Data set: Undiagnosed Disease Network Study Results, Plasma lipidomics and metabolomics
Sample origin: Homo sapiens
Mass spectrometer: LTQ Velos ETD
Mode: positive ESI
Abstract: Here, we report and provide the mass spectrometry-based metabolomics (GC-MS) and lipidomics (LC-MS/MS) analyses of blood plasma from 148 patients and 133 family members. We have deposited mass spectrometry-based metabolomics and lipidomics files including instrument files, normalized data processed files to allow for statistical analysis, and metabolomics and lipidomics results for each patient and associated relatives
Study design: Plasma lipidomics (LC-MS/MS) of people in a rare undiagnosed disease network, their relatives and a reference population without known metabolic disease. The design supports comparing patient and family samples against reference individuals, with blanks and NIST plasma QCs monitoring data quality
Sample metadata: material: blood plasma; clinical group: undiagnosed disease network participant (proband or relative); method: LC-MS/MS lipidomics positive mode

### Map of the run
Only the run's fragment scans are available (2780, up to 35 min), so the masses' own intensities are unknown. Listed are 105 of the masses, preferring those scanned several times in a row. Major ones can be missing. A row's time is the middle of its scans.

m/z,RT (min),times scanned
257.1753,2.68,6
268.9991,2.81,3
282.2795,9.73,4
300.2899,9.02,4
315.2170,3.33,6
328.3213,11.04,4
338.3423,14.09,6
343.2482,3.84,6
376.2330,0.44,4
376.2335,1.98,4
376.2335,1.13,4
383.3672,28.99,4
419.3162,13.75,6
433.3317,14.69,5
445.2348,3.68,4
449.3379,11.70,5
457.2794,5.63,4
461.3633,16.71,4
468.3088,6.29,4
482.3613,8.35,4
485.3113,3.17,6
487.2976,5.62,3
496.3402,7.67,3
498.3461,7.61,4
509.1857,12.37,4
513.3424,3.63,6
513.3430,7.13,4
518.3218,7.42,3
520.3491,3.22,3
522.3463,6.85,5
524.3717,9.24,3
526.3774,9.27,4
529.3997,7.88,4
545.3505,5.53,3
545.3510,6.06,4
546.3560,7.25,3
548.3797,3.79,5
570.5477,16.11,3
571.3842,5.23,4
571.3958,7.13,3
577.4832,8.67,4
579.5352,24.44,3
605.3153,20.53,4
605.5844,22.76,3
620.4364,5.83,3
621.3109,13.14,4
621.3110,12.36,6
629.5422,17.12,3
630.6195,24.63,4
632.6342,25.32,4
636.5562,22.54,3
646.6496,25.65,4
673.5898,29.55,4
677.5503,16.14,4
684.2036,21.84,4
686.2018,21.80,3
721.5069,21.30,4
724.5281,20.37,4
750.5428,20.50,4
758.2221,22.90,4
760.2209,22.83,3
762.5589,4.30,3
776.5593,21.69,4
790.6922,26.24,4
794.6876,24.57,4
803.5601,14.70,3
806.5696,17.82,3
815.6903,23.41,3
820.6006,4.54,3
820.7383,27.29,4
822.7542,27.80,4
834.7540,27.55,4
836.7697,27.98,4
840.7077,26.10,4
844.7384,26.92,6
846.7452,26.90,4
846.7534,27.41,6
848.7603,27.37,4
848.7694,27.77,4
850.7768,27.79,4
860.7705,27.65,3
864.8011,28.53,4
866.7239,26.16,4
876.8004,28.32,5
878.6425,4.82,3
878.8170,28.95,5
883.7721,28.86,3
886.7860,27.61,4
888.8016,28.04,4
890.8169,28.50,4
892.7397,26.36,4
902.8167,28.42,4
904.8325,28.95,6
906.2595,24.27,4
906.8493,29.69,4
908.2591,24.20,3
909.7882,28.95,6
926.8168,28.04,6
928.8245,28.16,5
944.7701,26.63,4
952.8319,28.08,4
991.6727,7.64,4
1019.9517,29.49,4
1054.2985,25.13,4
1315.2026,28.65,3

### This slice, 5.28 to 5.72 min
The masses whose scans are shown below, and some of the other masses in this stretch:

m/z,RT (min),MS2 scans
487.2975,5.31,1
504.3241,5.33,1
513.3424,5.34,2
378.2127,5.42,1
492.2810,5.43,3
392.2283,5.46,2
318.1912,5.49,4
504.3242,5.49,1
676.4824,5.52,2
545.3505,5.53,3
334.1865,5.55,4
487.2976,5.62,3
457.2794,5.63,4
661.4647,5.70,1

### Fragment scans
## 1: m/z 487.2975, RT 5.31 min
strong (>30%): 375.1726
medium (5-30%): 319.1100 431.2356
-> [M+H]+ of C29H43O4P; best candidate, uncertain: CC(C)(C)c1cc2c(c(C(C)(C)C)c1)OP(=O)(O)Oc1c(cc(C(C)(C)C)cc1C(C)(C)C)C2. Confidence 0.54.
Structure candidates for C29H43O4P [M+H]+, most likely first:
  CC(C)(C)c1cc2c(c(C(C)(C)C)c1)OP(=O)(O)Oc1c(cc(C(C)(C)C)cc1C(C)(C)C)C2 (0.54)
  CC(C)(C)c1ccc2c(C(C)(C)C)c1Cc1c(C(C)(C)C)ccc(c1C(C)(C)C)OP(=O)(O)O2 (0.04)
  COP1(=O)Oc2c(cc(C(C)(C)C)cc2C(C)(C)C)-c2cc(C(C)(C)C)cc(C(C)(C)C)c2O1 (0.04)
  CC(C)(C)c1cc2c(c(C(C)(C)C)c1)Cc1c(cc(C(C)(C)C)cc1C(C)(C)C)OP(=O)(O)O2 (0.04)
  not listed (0.34)
Peak assignments:
  319.1100 C17H20O4P+ (C12H24 lost)
  375.1726 C21H28O4P+ (C8H16 lost)
  431.2356 C25H36O4P+ (C4H8 lost)

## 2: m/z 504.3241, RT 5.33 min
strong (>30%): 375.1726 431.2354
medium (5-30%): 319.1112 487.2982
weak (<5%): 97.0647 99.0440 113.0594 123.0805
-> Elutes with scan 1, and the two masses fit one molecule, C29H43O4P, as [M+H]+ there and [M+NH4]+ here. So this ion is probably C29H47NO4P+.
Structure candidates for C29H43O4P [M+NH4]+, most likely first:
  CC(C)(C)c1cc2c(c(C(C)(C)C)c1)OP(=O)(O)Oc1c(cc(C(C)(C)C)cc1C(C)(C)C)C2 (0.47)
  not listed (0.53)
Peak assignments:
  319.1112 C17H20O4P+ (C12H27N lost)
  375.1726 C21H28O4P+ (C8H19N lost)
  431.2354 C25H36O4P+ (C4H11N lost)
  487.2982 C29H44O4P+ (NH3 lost)

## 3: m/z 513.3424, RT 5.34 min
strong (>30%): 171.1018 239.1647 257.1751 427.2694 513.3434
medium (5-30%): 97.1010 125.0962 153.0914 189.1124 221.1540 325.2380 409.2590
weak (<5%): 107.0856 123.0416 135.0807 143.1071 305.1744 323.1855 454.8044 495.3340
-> Best ion formula, uncertain: C28H49O8+. Confidence 0.90.
Peak assignments:
  97.1010 C7H13+
  125.0962 C8H13O+
  135.0807 C9H11O+
  153.0914 C9H13O2+
  171.1018 C9H15O3+
  189.1124 C9H17O4+
  221.1540 C14H21O2+
  239.1647 C14H23O3+
  257.1751 C14H25O4+
  323.1855 C18H27O5+ (C10H22O3 lost)
  325.2380 C19H33O4+ (C9H16O4 lost)
  409.2590 C23H37O6+ (C5H12O2 lost)
  427.2694 C23H39O7+ (C5H10O lost)
  513.3434 precursor

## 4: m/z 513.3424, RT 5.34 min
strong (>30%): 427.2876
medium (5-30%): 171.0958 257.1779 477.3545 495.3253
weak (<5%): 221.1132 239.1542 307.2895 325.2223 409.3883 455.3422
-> Best ion formula, uncertain: C28H49O8+. A better scan would help confirm this.

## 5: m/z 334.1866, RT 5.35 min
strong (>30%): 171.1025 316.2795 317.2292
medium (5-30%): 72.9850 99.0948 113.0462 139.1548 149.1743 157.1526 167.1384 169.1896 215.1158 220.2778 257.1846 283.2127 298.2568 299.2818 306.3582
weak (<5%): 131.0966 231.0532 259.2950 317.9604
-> Ion formula C15H28NO7+; adduct and structure open. A better scan would help confirm this.

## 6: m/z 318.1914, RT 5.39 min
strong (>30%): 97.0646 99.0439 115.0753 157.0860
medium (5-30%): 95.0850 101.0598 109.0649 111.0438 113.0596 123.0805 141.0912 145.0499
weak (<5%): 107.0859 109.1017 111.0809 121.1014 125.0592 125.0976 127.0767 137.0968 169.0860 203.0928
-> C15H28NO6+; most likely C15H24O6 as [M+NH4]+. No structure assigned. Confidence 0.88.
Structure candidates for C15H24O6 [M+NH4]+, most likely first:
  CC=COC1C(C2COC(C)(C)O2)OC2OC(C)(C)OC21 (0.11)
  not listed (0.89)
Peak assignments:
  95.0850 C7H11+
  97.0646 C6H9O+
  99.0439 C5H7O2+
  101.0598 C5H9O2+
  109.0649 C7H9O+
  109.1017 C8H13+
  111.0438 C6H7O2+
  111.0809 C7H11O+
  113.0596 C6H9O2+
  115.0753 C6H11O2+
  123.0805 C8H11O+ (C7H17NO5 lost)
  125.0592 C7H9O2+ (C8H19NO4 lost)
  141.0912 C8H13O2+ (C7H15NO4 lost)
  145.0499 C6H9O4+ (C9H19NO2 lost)
  157.0860 C8H13O3+ (C7H15NO3 lost)
  169.0860 C9H13O3+ (C6H15NO3 lost)

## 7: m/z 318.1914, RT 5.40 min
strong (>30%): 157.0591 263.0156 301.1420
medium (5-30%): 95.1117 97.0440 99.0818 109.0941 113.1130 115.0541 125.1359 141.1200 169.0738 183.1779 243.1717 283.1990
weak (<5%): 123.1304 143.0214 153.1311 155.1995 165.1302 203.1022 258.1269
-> Ion formula C15H28NO6+; adduct and structure open. A better scan would help confirm this. Much of the strong signal is not assigned to this ion.

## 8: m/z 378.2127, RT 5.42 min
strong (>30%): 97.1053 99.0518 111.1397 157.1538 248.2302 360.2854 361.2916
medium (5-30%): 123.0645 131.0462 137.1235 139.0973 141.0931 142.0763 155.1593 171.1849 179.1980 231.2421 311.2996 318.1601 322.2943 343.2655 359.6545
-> Small ions: 171.1849 C10H23N2+, 139.0973 C6H11N4+. Formula: undetermined. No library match.

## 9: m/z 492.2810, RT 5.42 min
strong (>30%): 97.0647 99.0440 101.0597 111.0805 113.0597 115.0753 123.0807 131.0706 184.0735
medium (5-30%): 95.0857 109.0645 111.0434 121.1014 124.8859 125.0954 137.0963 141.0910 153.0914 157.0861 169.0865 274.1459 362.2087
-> Small ions: 157.0861 C8H13O3+, 137.0963 C9H13O+, 131.0706 C6H11O3+, 123.0807 C8H11O+, 121.1014 C9H13+, 95.0857 C7H11+. Ranked ion formulas (unconfirmed): C24H46NO5S2+ 0.10. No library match.

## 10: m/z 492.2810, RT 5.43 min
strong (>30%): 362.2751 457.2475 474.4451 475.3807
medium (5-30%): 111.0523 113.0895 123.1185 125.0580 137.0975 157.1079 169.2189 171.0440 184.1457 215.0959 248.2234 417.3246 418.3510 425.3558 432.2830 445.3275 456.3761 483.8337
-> Ion formula C23H42NO10+; adduct and structure open. A better scan would help confirm this.

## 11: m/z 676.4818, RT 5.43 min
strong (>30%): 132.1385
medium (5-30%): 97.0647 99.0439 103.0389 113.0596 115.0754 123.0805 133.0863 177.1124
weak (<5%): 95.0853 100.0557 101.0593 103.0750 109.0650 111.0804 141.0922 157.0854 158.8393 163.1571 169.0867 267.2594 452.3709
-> Ranked ion formulas (unconfirmed): C36H70NO8S+ 0.81; C39H66NO8+ 0.13. If right, neutral C36H69NO8S, [M+H]+. Under C36H70NO8S+: assigned ions: 132.1385 C7H18NO+, 123.0805 C8H11O+, 115.0754 C6H11O2+, 113.0596 C6H9O2+, 111.0804 C7H11O+, 109.0650 C7H9O+, 103.0389 C4H7O3+, 101.0593 C5H9O2+, 99.0439 C5H7O2+, 97.0647 C6H9O+, 95.0853 C7H11+. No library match.

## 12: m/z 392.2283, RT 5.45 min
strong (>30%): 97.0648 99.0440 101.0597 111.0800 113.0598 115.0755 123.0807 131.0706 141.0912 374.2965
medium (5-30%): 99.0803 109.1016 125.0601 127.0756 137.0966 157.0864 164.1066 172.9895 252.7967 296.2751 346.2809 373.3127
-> Best ion formula, uncertain: C18H34NO8+. Confidence 0.64.
Peak assignments:
  97.0648 C6H9O+
  99.0440 C5H7O2+
  99.0803 C6H11O+
  101.0597 C5H9O2+
  109.1016 C8H13+
  111.0800 C7H11O+
  113.0598 C6H9O2+
  115.0755 C6H11O2+
  123.0807 C8H11O+
  125.0601 C7H9O2+
  127.0756 C7H11O2+
  131.0706 C6H11O3+
  137.0966 C9H13O+
  141.0912 C8H13O2+
  157.0864 C8H13O3+
  164.1066 C10H14NO+

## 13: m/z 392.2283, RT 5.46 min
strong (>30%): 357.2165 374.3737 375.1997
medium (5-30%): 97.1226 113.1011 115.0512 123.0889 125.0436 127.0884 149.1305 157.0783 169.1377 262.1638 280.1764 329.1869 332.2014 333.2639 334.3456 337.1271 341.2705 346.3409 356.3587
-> Best ion formula, uncertain: C18H34NO8+. A better scan would help confirm this.

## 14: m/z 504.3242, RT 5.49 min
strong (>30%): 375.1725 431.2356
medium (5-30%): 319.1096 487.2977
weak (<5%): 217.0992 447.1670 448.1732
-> Best ion formula, uncertain: C29H47NO4P+. Confidence 0.59.
Structure candidates for C29H43O4P [M+NH4]+, most likely first:
  CC(C)(C)c1cc2c(c(C(C)(C)C)c1)OP(=O)(O)Oc1c(cc(C(C)(C)C)cc1C(C)(C)C)C2 (0.47)
  not listed (0.53)
Peak assignments:
  319.1096 C17H20O4P+ (C12H27N lost)
  375.1725 C21H28O4P+ (C8H19N lost)
  431.2356 C25H36O4P+ (C4H11N lost)
  487.2977 C29H44O4P+ (NH3 lost)

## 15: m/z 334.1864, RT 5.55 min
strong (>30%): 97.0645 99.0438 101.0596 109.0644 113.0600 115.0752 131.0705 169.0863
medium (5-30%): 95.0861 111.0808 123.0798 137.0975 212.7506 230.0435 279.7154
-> C15H28NO7+; most likely C15H24O7 as [M+NH4]+. No structure assigned. A better scan would help confirm this. Confidence 0.75.
Peak assignments:
  95.0861 C7H11+
  97.0645 C6H9O+
  99.0438 C5H7O2+
  101.0596 C5H9O2+
  109.0644 C7H9O+
  111.0808 C7H11O+
  113.0600 C6H9O2+
  115.0752 C6H11O2+
  123.0798 C8H11O+
  131.0705 C6H11O3+
  169.0863 C9H13O3+ (C6H15NO4 lost)

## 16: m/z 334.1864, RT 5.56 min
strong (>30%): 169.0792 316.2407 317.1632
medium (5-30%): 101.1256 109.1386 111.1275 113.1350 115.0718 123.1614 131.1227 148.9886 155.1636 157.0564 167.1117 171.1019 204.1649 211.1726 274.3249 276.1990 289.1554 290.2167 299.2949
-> Ion formula C15H28NO7+; adduct and structure open. A better scan would help confirm this.

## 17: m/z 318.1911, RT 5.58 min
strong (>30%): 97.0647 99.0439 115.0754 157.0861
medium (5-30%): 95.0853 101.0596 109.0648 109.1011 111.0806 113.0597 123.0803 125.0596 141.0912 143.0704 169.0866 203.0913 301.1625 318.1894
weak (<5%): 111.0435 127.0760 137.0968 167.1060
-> Ion formula C15H28NO6+; adduct and structure open. Confidence 0.99.
Peak assignments:
  95.0853 C7H11+
  97.0647 C6H9O+
  99.0439 C5H7O2+
  101.0596 C5H9O2+
  109.0648 C7H9O+
  109.1011 C8H13+
  111.0806 C7H11O+
  113.0597 C6H9O2+
  115.0754 C6H11O2+
  123.0803 C8H11O+ (C7H17NO5 lost)
  125.0596 C7H9O2+ (C8H19NO4 lost)
  141.0912 C8H13O2+ (C7H15NO4 lost)
  143.0704 C7H11O3+ (C8H17NO3 lost)
  157.0861 C8H13O3+ (C7H15NO3 lost)
  169.0866 C9H13O3+ (C6H15NO3 lost)
  203.0913 C9H15O5+ (C6H13NO lost)
  318.1894 precursor

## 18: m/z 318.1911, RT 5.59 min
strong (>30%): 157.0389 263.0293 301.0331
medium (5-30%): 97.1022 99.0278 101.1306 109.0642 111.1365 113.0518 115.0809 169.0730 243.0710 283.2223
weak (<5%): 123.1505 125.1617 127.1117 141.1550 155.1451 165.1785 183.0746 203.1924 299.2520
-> Ion formula C15H28NO6+; adduct and structure open. A better scan would help confirm this. Much of the strong signal is not assigned to this ion.

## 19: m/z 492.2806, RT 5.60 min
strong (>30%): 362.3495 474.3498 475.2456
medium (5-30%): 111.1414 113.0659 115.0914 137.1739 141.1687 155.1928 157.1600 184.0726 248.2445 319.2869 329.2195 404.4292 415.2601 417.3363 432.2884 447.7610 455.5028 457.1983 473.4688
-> Ion formula C23H42NO10+; adduct and structure open. A better scan would help confirm this.

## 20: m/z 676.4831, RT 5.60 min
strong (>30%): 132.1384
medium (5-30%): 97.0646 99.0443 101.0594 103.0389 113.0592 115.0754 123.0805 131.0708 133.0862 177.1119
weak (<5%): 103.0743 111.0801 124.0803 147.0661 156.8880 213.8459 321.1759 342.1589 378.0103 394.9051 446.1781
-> Small ions: 133.0862 C6H13O3+, 132.1384 C7H18NO+, 131.0708 C6H11O3+, 123.0805 C8H11O+, 115.0754 C6H11O2+, 103.0389 C4H7O3+, 99.0443 C5H7O2+. Possible markers: 133.0862 (polyethylene glycol unit). Ranked ion formulas (unconfirmed): C36H70NO8S+ 0.14. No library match.

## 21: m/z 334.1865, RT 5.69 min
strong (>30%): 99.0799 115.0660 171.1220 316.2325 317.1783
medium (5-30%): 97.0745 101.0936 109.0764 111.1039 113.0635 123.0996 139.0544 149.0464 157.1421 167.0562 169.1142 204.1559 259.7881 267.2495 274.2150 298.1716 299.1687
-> Ion formula C15H28NO7+; adduct and structure open. A better scan would help confirm this.

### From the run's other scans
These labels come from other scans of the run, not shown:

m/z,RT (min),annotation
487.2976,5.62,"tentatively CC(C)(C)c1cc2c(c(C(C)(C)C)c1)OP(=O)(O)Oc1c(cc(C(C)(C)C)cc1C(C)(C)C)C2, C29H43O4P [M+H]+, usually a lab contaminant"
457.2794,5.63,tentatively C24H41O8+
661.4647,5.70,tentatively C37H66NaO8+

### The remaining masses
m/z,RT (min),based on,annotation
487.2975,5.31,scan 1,"tentatively CC(C)(C)c1cc2c(c(C(C)(C)C)c1)OP(=O)(O)Oc1c(cc(C(C)(C)C)cc1C(C)(C)C)C2, C29H43O4P [M+H]+, usually a lab contaminant"
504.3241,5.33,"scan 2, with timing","probably [M+NH4]+ of the molecule that gives 487.2975 (C29H43O4P), usually a lab contaminant"
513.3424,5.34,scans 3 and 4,tentatively C28H49O8+
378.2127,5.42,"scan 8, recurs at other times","not assigned (perhaps background, or a peak's tail)"
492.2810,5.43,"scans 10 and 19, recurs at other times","probably C23H42NO10+ (perhaps background, or a peak's tail)"
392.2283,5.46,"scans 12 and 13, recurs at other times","tentatively C18H34NO8+ (perhaps background, or a peak's tail)"
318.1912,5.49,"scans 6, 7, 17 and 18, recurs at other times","probably C15H24O6 [M+NH4]+ (perhaps background, or a peak's tail)"
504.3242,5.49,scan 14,tentatively C29H47NO4P+
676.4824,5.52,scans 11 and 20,not assigned
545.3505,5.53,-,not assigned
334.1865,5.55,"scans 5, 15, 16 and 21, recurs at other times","probably C15H24O7 [M+NH4]+ (perhaps background, or a peak's tail)"

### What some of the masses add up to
- At 5.31 min, 2 masses probably come from one molecule, tentatively CC(C)(C)c1cc2c(c(C(C)(C)C)c1)OP(=O)(O)Oc1c(cc(C(C)(C)C)cc1C(C)(C)C)C2 (C29H43O4P), usually a lab contaminant: 487.2975 [M+H]+ and 504.3241 [M+NH4]+.